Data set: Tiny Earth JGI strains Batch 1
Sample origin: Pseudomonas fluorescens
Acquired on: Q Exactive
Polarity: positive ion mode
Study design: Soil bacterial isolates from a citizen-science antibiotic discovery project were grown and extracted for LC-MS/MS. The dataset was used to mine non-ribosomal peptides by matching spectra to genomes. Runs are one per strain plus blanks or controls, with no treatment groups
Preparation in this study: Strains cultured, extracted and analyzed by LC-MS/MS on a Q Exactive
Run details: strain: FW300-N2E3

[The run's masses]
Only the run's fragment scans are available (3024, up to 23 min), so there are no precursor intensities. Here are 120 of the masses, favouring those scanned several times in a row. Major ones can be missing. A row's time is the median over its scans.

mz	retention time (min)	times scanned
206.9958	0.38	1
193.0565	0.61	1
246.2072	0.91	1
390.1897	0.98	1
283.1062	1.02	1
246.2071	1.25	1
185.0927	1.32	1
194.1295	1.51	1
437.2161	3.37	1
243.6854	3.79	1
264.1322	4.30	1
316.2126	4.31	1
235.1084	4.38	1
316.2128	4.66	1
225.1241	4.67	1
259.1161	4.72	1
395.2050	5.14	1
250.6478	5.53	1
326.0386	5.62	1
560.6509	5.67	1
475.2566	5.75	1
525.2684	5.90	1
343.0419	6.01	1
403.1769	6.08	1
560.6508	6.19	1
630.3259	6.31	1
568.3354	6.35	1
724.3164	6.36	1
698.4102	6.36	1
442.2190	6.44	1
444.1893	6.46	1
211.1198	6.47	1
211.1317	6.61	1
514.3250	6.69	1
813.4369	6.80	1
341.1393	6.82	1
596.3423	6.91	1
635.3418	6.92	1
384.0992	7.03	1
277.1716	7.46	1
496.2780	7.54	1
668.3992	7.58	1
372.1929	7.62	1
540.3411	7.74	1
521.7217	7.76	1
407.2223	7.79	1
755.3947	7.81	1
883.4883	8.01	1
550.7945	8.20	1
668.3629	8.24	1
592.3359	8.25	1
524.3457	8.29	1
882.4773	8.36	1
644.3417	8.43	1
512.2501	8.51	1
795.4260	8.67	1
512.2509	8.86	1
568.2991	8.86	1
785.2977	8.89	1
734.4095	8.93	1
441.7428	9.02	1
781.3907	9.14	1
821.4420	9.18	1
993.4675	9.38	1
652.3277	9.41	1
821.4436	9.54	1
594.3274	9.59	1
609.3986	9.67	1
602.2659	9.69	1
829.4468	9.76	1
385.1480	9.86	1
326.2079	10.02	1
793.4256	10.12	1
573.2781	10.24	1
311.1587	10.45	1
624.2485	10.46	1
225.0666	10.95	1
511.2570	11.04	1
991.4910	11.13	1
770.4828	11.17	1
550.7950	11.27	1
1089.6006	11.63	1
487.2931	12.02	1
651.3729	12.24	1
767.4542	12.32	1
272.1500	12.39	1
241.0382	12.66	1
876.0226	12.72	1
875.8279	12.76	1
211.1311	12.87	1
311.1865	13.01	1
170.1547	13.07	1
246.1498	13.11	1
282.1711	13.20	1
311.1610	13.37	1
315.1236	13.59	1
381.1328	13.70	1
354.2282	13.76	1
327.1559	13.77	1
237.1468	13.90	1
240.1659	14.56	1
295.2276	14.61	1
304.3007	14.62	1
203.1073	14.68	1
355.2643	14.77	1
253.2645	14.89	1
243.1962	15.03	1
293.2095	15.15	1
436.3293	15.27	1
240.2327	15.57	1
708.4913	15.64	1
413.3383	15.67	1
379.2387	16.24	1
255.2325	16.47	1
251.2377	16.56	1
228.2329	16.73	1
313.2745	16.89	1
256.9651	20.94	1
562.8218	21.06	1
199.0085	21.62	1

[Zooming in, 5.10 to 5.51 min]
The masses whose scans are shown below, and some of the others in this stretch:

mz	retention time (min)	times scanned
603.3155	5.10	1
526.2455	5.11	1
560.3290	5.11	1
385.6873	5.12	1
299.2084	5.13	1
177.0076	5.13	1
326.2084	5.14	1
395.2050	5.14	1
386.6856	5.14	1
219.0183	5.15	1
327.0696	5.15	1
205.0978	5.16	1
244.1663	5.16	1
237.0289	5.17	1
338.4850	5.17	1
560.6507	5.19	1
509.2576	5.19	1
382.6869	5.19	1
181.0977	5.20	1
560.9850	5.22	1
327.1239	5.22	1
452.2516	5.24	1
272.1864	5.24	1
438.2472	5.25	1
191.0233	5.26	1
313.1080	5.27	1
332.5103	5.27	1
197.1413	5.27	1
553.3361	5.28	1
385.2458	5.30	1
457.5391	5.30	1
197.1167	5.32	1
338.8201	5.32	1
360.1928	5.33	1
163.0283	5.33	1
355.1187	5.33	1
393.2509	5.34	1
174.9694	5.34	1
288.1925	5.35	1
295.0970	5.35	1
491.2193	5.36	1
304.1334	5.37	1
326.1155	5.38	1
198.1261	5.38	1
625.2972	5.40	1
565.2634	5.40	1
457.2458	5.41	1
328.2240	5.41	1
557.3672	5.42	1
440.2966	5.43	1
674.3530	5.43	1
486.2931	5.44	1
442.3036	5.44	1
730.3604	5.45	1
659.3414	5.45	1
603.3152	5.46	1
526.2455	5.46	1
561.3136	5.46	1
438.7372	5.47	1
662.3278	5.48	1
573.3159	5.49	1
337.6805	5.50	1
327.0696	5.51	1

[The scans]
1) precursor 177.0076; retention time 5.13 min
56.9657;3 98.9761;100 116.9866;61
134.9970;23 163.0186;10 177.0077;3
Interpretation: Probably not a sample metabolite as such: calcium adduct ion, CaC4H9O5+. Estimated probability 0.91.

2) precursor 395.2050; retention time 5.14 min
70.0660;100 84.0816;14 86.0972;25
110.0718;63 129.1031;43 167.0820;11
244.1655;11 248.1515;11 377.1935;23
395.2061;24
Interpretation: Tentative composition C17H27N6O5+. Estimated probability 0.51.
Fragment ions:
  395.2061 C17H27N6O5+ (precursor)
  377.1935 C17H25N6O4+ (H2O lost)
  248.1515 C12H18N5O+
  167.0820 C8H11N2O2+
  129.1031 C6H13N2O+
  110.0718 C5H8N3+
  86.0972 C5H12N+
  84.0816 C5H10N+
  70.0660 C4H8N+

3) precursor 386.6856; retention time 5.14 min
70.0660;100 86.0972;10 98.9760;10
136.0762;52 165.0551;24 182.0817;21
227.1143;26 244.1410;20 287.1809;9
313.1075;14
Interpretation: Low-mass fragments fit 136.0762 C8H10NO+, 86.0972 C5H12N+. No formula scored well. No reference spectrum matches.

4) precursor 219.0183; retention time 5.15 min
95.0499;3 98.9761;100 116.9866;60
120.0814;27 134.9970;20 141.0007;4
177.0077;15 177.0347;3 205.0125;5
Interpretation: Losses from the precursor: C2H2O to 177.0077. Tentative formulas, best first: C4H13O6P2+ 0.29. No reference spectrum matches.

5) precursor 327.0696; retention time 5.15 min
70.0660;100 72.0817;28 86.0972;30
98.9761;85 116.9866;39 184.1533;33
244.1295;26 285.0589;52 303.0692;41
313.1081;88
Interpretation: Losses from the precursor: C2H2O to 285.0589. Low-mass fragments fit 86.0972 C5H12N+. No formula scored well. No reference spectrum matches.

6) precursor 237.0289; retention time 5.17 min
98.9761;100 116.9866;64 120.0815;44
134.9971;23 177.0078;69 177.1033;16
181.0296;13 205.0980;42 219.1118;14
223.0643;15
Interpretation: Probably not a sample metabolite as such: calcium adduct ion, CaC7H12NO4Na+. This scan alone may not settle the call. Estimated probability 0.75.

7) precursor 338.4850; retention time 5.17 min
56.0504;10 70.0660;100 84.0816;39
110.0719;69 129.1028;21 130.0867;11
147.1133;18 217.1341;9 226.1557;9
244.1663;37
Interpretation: Low-mass fragments fit 130.0867 C6H12NO2+, 129.1028 C6H13N2O+, 110.0719 C5H8N3+, 84.0816 C5H10N+. No formula scored well. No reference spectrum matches.

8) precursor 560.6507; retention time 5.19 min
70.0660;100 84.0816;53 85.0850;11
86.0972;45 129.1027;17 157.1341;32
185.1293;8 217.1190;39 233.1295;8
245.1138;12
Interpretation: Low-mass fragments fit 157.1341 C8H17N2O+, 129.1027 C6H13N2O+, 86.0972 C5H12N+, 84.0816 C5H10N+. No formula scored well. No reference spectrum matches.

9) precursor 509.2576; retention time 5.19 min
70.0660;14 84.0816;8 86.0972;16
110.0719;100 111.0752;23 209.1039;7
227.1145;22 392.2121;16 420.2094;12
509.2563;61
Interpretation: Low-mass fragments fit 110.0719 C5H8N3+, 86.0972 C5H12N+, 84.0816 C5H10N+. No formula scored well. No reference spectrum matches.

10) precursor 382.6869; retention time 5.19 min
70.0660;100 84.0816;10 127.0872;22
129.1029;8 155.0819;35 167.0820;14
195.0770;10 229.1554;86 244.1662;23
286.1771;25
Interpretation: Low-mass fragments fit 167.0820 C8H11N2O2+, 155.0819 C7H11N2O2+, 129.1029 C6H13N2O+, 127.0872 C6H11N2O+, 84.0816 C5H10N+. No formula scored well. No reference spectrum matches.

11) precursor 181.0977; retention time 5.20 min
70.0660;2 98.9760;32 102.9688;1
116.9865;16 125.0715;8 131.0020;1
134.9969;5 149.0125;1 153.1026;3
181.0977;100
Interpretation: The ion is C9H13N2O2+. May be an in-source fragment.

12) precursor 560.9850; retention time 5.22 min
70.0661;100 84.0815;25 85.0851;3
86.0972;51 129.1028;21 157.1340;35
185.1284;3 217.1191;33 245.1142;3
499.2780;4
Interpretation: Low-mass fragments fit 157.1340 C8H17N2O+, 129.1028 C6H13N2O+, 86.0972 C5H12N+, 84.0815 C5H10N+. No formula scored well. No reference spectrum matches.

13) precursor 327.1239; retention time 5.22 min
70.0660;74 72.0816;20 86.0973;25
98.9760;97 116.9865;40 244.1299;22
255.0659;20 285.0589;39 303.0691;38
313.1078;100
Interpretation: Low-mass fragments fit 86.0973 C5H12N+. No formula scored well. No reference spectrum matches.

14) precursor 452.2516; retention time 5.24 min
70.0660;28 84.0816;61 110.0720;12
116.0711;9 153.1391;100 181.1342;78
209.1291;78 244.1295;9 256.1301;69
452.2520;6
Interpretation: Tentative composition C21H34N5O6+. This ion alone may not settle the call. Estimated probability 0.64.
Fragment ions:
  452.2520 C21H34N5O6+ (precursor)
  256.1301 C11H18N3O4+
  244.1295 C10H18N3O4+
  209.1291 C11H17N2O2+
  181.1342 C10H17N2O+
  153.1391 C9H17N2+
  116.0711 C5H10NO2+
  110.0720 C5H8N3+
  84.0816 C5H10N+
  70.0660 C4H8N+

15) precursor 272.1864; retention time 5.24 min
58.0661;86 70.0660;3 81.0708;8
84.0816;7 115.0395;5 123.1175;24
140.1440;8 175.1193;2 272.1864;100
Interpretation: Likely formula C14H25NO4 ([M+H]+, ion C14H26NO4+). Estimated probability 0.98. Likely class: Fatty Acyls.
Candidates for C14H25NO4 [M+H]+, with the chance of each:
  COC(=O)CCC(=O)OC1CC(C)(C)NC(C)(C)C1 (0.25)
  CC1(C)CC(OC(=O)CCCC(=O)O)CC(C)(C)N1 (0.23)
  CC(CC(=O)OC1CC(C)(C)NC(C)(C)C1)C(=O)O (0.04)
  other (0.48)
Fragment ions:
  272.1864 C14H26NO4+ (precursor)
  140.1440 C9H18N+
  123.1175 C9H15+
  115.0395 C5H7O3+
  84.0816 C5H10N+
  81.0708 C6H9+
  58.0661 C3H8N+

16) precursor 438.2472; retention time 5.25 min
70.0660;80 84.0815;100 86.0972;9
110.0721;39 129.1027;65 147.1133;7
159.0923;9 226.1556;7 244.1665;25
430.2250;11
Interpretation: Tentative composition C19H32N7O5+. Estimated probability 0.61.
Fragment ions:
  244.1665 C11H22N3O3+
  226.1556 C11H20N3O2+
  159.0923 C10H11N2+
  147.1133 C6H15N2O2+
  129.1027 C6H13N2O+
  110.0721 C5H8N3+
  86.0972 C5H12N+
  84.0815 C5H10N+
  70.0660 C4H8N+

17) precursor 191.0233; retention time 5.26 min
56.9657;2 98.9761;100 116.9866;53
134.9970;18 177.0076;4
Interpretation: Probably not a sample metabolite as such: calcium adduct ion, CaC5H11O5+. Estimated probability 0.88.

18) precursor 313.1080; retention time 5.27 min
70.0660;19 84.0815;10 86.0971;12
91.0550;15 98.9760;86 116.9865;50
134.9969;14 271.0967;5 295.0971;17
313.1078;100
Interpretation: Losses from the precursor: H2O to 295.0971. Low-mass fragments fit 91.0550 C7H7+, 86.0971 C5H12N+, 84.0815 C5H10N+. No formula scored well. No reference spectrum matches.

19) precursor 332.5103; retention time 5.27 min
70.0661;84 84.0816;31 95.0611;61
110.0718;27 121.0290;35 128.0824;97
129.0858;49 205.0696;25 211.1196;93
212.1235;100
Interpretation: Low-mass fragments fit 128.0824 C5H10N3O+, 110.0718 C5H8N3+, 95.0611 C5H7N2+, 84.0816 C5H10N+. No formula scored well. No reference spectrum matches.

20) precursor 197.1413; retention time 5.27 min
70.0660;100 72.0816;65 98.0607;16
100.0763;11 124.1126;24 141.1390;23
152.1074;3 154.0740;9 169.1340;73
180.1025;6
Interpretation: Low-mass fragments fit 169.1340 C9H17N2O+, 141.1390 C8H17N2+, 124.1126 C8H14N+, 100.0763 C5H10NO+, 98.0607 C5H8NO+. No formula scored well. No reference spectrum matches.

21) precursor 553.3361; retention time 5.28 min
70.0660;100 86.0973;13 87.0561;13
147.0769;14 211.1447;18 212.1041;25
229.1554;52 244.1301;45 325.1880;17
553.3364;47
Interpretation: Likely formula C26H44N6O7 ([M+H]+, ion C26H45N6O7+). Estimated probability 0.80.
Candidates for C26H44N6O7 [M+H]+, with the chance of each:
  CC(C)CC(N)C(=O)N1CCCC1C(=O)NC(C(=O)N1CCCC1C(=O)NC(CCC(N)=O)C(=O)O)C(C)C (0.20)
  other (0.80)
Fragment ions:
  553.3364 C26H45N6O7+ (precursor)
  325.1880 C15H25N4O4+
  244.1301 C10H18N3O4+
  229.1554 C11H21N2O3+
  212.1041 C9H14N3O3+
  211.1447 C11H19N2O2+
  147.0769 C5H11N2O3+
  87.0561 C3H7N2O+
  86.0973 C5H12N+
  70.0660 C4H8N+

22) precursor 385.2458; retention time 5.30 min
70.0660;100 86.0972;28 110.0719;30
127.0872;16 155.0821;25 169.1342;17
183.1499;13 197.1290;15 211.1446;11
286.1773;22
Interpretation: Likely formula C18H32N4O5 ([M+H]+, ion C18H33N4O5+). Estimated probability 0.97.
Fragment ions:
  286.1773 C13H24N3O4+ (C5H9NO lost)
  211.1446 C11H19N2O2+
  197.1290 C10H17N2O2+
  183.1499 C10H19N2O+
  169.1342 C9H17N2O+
  155.0821 C7H11N2O2+
  127.0872 C6H11N2O+
  110.0719 C5H8N3+
  86.0972 C5H12N+
  70.0660 C4H8N+

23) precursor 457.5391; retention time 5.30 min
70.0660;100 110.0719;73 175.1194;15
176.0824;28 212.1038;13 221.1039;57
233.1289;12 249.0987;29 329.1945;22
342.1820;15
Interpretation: Low-mass fragments fit 110.0719 C5H8N3+. No formula scored well. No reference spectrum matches.

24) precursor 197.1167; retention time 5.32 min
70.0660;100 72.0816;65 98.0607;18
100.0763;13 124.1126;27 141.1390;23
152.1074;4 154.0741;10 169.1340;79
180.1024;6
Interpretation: Low-mass fragments fit 124.1126 C8H14N+. No formula scored well. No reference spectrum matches.

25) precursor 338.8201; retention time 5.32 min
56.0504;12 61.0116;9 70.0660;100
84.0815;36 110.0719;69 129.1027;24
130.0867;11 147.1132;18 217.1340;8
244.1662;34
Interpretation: Low-mass fragments fit 130.0867 C6H12NO2+, 129.1027 C6H13N2O+, 110.0719 C5H8N3+, 84.0815 C5H10N+. No formula scored well. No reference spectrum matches.

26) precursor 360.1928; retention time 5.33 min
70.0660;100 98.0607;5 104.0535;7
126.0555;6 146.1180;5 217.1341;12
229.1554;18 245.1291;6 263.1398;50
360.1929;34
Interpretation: Tentatively Pro-Pro-Phe, O=C(O)C(Cc1ccccc1)NC(=O)C1CCCN1C(=O)C1CCCN1 or a related isomer (C19H25N3O4, [M+H]+). Estimated probability 0.52. Likely class: Polypeptides.
Candidates for C19H25N3O4 [M+H]+, with the chance of each:
  Pro-Pro-Phe, O=C(O)C(Cc1ccccc1)NC(=O)C1CCCN1C(=O)C1CCCN1 (0.34)
  Pro-Phe-Pro, O=C(NC(Cc1ccccc1)C(=O)N1CCCC1C(=O)O)C1CCCN1 (0.04)
  other (0.62)
Fragment ions:
  360.1929 C19H26N3O4+ (precursor)
  263.1398 C14H19N2O3+ (C5H7NO lost)
  245.1291 C14H17N2O2+
  229.1554 C11H21N2O3+
  217.1341 C13H17N2O+
  146.1180 C7H16NO2+
  126.0555 C6H8NO2+
  98.0607 C5H8NO+
  70.0660 C4H8N+

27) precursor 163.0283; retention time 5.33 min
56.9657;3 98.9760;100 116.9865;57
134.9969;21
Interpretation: Reads as inorganic or metal-containing ion. Estimated probability 0.80.

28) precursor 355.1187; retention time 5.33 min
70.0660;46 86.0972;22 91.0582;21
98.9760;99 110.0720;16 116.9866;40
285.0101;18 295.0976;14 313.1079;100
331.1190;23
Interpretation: Losses from the precursor: C2H2O to 313.1079, C2H4O2 to 295.0976. Low-mass fragments fit 110.0720 C5H8N3+, 86.0972 C5H12N+. No formula scored well. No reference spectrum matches.

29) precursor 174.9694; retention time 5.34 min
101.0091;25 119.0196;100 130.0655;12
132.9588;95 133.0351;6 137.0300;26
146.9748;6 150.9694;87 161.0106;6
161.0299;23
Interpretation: Probably not a sample metabolite as such: iron adduct ion, FeC4H7O4+. Estimated probability 0.69.

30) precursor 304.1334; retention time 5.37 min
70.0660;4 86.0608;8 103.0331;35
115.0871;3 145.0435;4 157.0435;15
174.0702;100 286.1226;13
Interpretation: Likely formula C12H21N3O4S ([M+H]+, ion C12H22N3O4S+). Estimated probability 0.97.
Fragment ions:
  286.1226 C12H20N3O3S+ (H2O lost)
  174.0702 C6H12N3OS+
  157.0435 C6H9N2OS+
  145.0435 C5H9N2OS+
  103.0331 C3H7N2S+
  86.0608 C4H8NO+

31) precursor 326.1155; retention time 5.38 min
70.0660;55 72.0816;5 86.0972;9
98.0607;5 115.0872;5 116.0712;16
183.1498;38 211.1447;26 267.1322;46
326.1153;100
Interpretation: Elutes with scan 30, and together they fit one molecule, C12H21N3O4S, as [M+H]+ there and [M+Na]+ here. The ion is then C12H21N3NaO4S+.
Fragment ions:
  326.1153 C12H21N3NaO4S+ (precursor)
  267.1322 C11H20N2NaO4+ (CHNS lost)
  211.1447 C11H19N2O2+
  183.1498 C10H19N2O+
  116.0712 C5H10NO2+
  115.0872 C5H11N2O+
  98.0607 C5H8NO+
  86.0972 C5H12N+
  72.0816 C4H10N+
  70.0660 C4H8N+

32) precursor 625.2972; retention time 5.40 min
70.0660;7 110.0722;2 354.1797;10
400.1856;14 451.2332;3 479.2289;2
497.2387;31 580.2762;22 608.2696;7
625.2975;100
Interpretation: Likely formula C29H42N6O8 ([M+Na]+, ion C29H42N6NaO8+). Estimated probability 0.98.
Fragment ions:
  625.2975 C29H42N6NaO8+ (precursor)
  608.2696 C29H39N5NaO8+ (NH3 lost)
  580.2762 C28H39N5NaO7+ (CH3NO lost)
  479.2289 C24H32N4NaO5+
  110.0722 C5H8N3+
  70.0660 C4H8N+

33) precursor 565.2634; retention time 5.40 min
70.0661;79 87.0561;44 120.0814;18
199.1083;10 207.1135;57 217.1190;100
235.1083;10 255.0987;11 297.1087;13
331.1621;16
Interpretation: Likely formula C25H36N6O9 ([M+H]+, ion C25H37N6O9+). Estimated probability 0.98. Likely class: Polypeptides.
Candidates for C25H36N6O9 [M+H]+, with the chance of each:
  CC(O)C(NC(=O)C1CCCN1C(=O)C(CC(N)=O)NC(=O)C(Cc1ccccc1)NC(=O)C(N)CO)C(=O)O (in silico) (0.19)
  other (0.81)
Fragment ions:
  331.1621 C13H23N4O6+
  297.1087 C13H17N2O6+
  255.0987 C11H15N2O5+
  235.1083 C12H15N2O3+
  217.1190 C9H17N2O4+
  207.1135 C11H15N2O2+
  199.1083 C9H15N2O3+
  120.0814 C8H10N+
  87.0561 C3H7N2O+
  70.0661 C4H8N+

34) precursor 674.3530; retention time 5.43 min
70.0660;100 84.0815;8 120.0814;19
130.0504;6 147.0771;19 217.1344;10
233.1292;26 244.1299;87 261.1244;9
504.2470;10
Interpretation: Likely formula C32H47N7O9 ([M+H]+, ion C32H48N7O9+). Estimated probability 0.96.
Candidates for C32H47N7O9 [M+H]+, with the chance of each:
  CC(N)C(=O)NC(C(=O)N1CCCC1C(=O)NC(Cc1ccc(O)cc1)C(=O)N1CCCC1C(=O)NC(CCC(N)=O)C(=O)O)C(C)C (0.51)
  other (0.49)
Fragment ions:
  504.2470 C24H34N5O7+
  261.1244 C14H17N2O3+
  244.1299 C10H18N3O4+
  233.1292 C13H17N2O2+
  217.1344 C13H17N2O+
  147.0771 C5H11N2O3+
  130.0504 C5H8NO3+
  120.0814 C8H10N+
  84.0815 C5H10N+
  70.0660 C4H8N+

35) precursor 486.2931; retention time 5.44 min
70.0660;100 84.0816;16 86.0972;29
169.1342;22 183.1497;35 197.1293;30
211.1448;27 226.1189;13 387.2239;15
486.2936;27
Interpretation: Likely formula C22H39N5O7 ([M+H]+, ion C22H40N5O7+). Estimated probability 0.97. Likely class: Polypeptides.
Candidates for C22H39N5O7 [M+H]+, with the chance of each:
  CC(C)CC(NC(=O)C1CCCN1C(=O)C(N)C(C)C)C(=O)NCC(=O)NC(C(=O)O)C(C)O (in silico) (0.12)
  other (0.88)
Fragment ions:
  486.2936 C22H40N5O7+ (precursor)
  226.1189 C10H16N3O3+
  211.1448 C11H19N2O2+
  197.1293 C10H17N2O2+
  183.1497 C10H19N2O+
  169.1342 C9H17N2O+
  86.0972 C5H12N+
  84.0816 C5H10N+
  70.0660 C4H8N+

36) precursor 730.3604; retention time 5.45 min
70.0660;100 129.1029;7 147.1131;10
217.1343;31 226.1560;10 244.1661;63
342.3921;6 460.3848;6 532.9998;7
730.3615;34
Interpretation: Likely formula C35H51N7O8S ([M+H]+, ion C35H52N7O8S+). Estimated probability 0.96. Likely class: Polypeptides.
Candidates for C35H51N7O8S [M+H]+, with the chance of each:
  CSCCC(NC(=O)C1CCC(=O)N1)C(=O)N1CCCC1C(=O)NC(Cc1ccccc1)C(=O)N1CCCC1C(=O)NC(CCCCN)C(=O)O (in silico) (0.23)
  other (0.77)
Fragment ions:
  730.3615 C35H52N7O8S+ (precursor)
  244.1661 C11H22N3O3+
  226.1560 C11H20N3O2+
  217.1343 C13H17N2O+
  147.1131 C6H15N2O2+
  129.1029 C6H13N2O+
  70.0660 C4H8N+

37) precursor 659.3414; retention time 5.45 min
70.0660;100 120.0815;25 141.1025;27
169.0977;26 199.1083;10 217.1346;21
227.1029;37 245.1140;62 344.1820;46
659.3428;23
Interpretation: Likely formula C32H46N6O9 ([M+H]+, ion C32H47N6O9+). Estimated probability 0.95. Likely class: Carboxylic acids and derivatives.
Candidates for C32H46N6O9 [M+H]+, with the chance of each:
  CC(N)C(=O)N1CCCC1C(=O)NC(Cc1ccccc1)C(=O)N1CCCC1C(=O)NC(CCC(=O)O)C(=O)NC(C(=O)O)C(C)C (in silico) (0.24)
  other (0.76)
Fragment ions:
  659.3428 C32H47N6O9+ (precursor)
  245.1140 C10H17N2O5+
  227.1029 C10H15N2O4+
  217.1346 C13H17N2O+
  199.1083 C9H15N2O3+
  169.0977 C8H13N2O2+
  141.1025 C7H13N2O+
  120.0815 C8H10N+
  70.0660 C4H8N+

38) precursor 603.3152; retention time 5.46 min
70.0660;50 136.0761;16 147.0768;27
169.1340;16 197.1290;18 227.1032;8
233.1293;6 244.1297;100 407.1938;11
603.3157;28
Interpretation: Appears at about the same time as scan 32, and together they fit one molecule, C29H42N6O8, as [M+Na]+ there and [M+H]+ here. Tentatively CC(C)C(N)C(=O)N1CCCC1C(=O)NC(Cc1ccc(O)cc1)C(=O)N1CCCC1C(=O)NC(CCC(N)=O)C(=O)O or a related isomer (C29H42N6O8, [M+H]+). Estimated probability 0.55.
Fragment ions:
  603.3157 C29H43N6O8+ (precursor)
  407.1938 C19H27N4O6+
  244.1297 C10H18N3O4+
  233.1293 C13H17N2O2+
  227.1032 C10H15N2O4+
  197.1290 C10H17N2O2+
  169.1340 C9H17N2O+
  147.0768 C5H11N2O3+
  136.0761 C8H10NO+
  70.0660 C4H8N+

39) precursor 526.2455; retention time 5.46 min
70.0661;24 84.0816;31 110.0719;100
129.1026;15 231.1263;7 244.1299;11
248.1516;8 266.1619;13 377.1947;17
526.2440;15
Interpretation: Tentative composition C22H36N7O6S+. Estimated probability 0.75.
Fragment ions:
  526.2440 C22H36N7O6S+ (precursor)
  377.1947 C17H25N6O4+
  266.1619 C12H20N5O2+
  248.1516 C12H18N5O+
  244.1299 C10H18N3O4+
  129.1026 C6H13N2O+
  110.0719 C5H8N3+
  84.0816 C5H10N+
  70.0661 C4H8N+

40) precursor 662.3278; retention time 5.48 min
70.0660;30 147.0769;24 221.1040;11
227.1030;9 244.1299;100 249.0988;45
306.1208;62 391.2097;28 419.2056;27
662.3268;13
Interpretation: Likely formula C29H43N9O9 ([M+H]+, ion C29H44N9O9+). Estimated probability 0.96. Likely class: Polypeptides.
Candidates for C29H43N9O9 [M+H]+, with the chance of each:
  CC(C)CC(NC(=O)CNC(=O)C(Cc1cnc[nH]1)NC(=O)C1CCC(=O)N1)C(=O)N1CCCC1C(=O)NC(CCC(N)=O)C(=O)O (in silico) (0.12)
  CCC(C)C(NC(=O)CNC(=O)C(Cc1cnc[nH]1)NC(=O)C1CCC(=O)N1)C(=O)N1CCCC1C(=O)NC(CCC(N)=O)C(=O)O (in silico) (0.09)
  other (0.79)
Fragment ions:
  662.3268 C29H44N9O9+ (precursor)
  419.2056 C19H27N6O5+
  306.1208 C13H16N5O4+
  244.1299 C10H18N3O4+
  227.1030 C10H15N2O4+
  221.1040 C10H13N4O2+
  147.0769 C5H11N2O3+
  70.0660 C4H8N+

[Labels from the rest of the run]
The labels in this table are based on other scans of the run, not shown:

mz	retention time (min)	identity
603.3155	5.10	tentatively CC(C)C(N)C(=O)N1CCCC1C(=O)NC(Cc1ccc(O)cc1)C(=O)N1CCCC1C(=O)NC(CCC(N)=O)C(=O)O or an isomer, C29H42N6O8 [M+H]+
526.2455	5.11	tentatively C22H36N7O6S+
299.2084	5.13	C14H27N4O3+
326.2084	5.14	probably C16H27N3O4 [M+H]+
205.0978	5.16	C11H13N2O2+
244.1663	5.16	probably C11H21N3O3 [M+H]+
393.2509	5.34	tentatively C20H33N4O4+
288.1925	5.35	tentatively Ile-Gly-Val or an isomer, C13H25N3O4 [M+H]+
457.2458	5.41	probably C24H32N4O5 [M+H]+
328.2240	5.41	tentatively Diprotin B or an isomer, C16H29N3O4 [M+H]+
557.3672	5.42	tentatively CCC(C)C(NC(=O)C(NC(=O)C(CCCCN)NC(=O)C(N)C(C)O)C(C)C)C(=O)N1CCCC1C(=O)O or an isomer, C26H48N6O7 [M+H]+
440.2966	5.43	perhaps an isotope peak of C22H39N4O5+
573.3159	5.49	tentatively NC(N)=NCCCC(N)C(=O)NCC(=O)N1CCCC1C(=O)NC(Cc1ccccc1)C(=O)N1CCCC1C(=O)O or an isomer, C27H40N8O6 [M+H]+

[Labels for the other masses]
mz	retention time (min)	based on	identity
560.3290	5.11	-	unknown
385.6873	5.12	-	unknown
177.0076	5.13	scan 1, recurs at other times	probably a calcium adduct ion (perhaps background, or a peak's tail)
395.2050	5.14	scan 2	tentatively C17H27N6O5+
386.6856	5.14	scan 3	unknown
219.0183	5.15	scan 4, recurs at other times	unknown (perhaps background, or a peak's tail)
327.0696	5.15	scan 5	unknown
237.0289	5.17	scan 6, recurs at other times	probably a calcium adduct ion (perhaps background, or a peak's tail)
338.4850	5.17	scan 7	unknown
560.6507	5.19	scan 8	unknown
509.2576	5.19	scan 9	unknown
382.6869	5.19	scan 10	unknown
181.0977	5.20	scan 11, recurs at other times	probably C9H13N2O2+ (perhaps background, or a peak's tail)
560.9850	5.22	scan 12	unknown
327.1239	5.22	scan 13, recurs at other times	unknown (perhaps background, or a peak's tail)
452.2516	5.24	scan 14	tentatively C21H34N5O6+
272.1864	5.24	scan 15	probably C14H25NO4 [M+H]+
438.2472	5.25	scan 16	tentatively C19H32N7O5+
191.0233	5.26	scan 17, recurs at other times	probably a calcium adduct ion (perhaps background, or a peak's tail)
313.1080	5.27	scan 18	unknown
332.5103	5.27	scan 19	unknown
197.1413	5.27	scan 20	unknown
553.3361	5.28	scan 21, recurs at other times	probably C26H44N6O7 [M+H]+ (perhaps background, or a peak's tail)
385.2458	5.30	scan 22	probably C18H32N4O5 [M+H]+
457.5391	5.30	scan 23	unknown
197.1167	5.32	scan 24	unknown
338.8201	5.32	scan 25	unknown
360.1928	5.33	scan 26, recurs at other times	tentatively Pro-Pro-Phe or an isomer, C19H25N3O4 [M+H]+ (perhaps background, or a peak's tail)
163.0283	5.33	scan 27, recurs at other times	probably an inorganic or metal-containing ion (perhaps background, or a peak's tail)
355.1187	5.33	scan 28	unknown
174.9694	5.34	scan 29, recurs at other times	probably an iron adduct ion (perhaps background, or a peak's tail)
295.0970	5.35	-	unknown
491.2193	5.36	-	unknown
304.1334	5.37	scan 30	probably C12H21N3O4S [M+H]+
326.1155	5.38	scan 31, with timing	probably [M+Na]+ of the molecule that gives 304.1334 (C12H21N3O4S)
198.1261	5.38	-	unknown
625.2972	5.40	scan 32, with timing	probably [M+Na]+ of the molecule that gives 603.3152 (C29H42N6O8)
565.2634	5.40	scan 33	probably C25H36N6O9 [M+H]+
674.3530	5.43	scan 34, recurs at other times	probably C32H47N7O9 [M+H]+ (perhaps background, or a peak's tail)
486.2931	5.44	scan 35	probably C22H39N5O7 [M+H]+
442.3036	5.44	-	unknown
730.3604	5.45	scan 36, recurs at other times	probably C35H51N7O8S [M+H]+ (perhaps background, or a peak's tail)
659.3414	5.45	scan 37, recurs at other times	probably C32H46N6O9 [M+H]+ (perhaps background, or a peak's tail)
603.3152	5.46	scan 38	tentatively CC(C)C(N)C(=O)N1CCCC1C(=O)NC(Cc1ccc(O)cc1)C(=O)N1CCCC1C(=O)NC(CCC(N)=O)C(=O)O or an isomer, C29H42N6O8 [M+H]+
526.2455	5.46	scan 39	tentatively C22H36N7O6S+
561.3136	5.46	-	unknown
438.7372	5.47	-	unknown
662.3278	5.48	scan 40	probably C29H43N9O9 [M+H]+
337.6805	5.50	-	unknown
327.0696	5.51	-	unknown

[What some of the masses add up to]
- At 5.37 min, 2 masses probably come from one molecule, C12H21N3O4S: 304.1334 [M+H]+ and 326.1155 [M+Na]+.
- At 5.46 min, 2 masses probably come from one molecule, tentatively CC(C)C(N)C(=O)N1CCCC1C(=O)NC(Cc1ccc(O)cc1)C(=O)N1CCCC1C(=O)NC(CCC(N)=O)C(=O)O or an isomer (C29H42N6O8): 603.3152 [M+H]+ and 625.2972 [M+Na]+.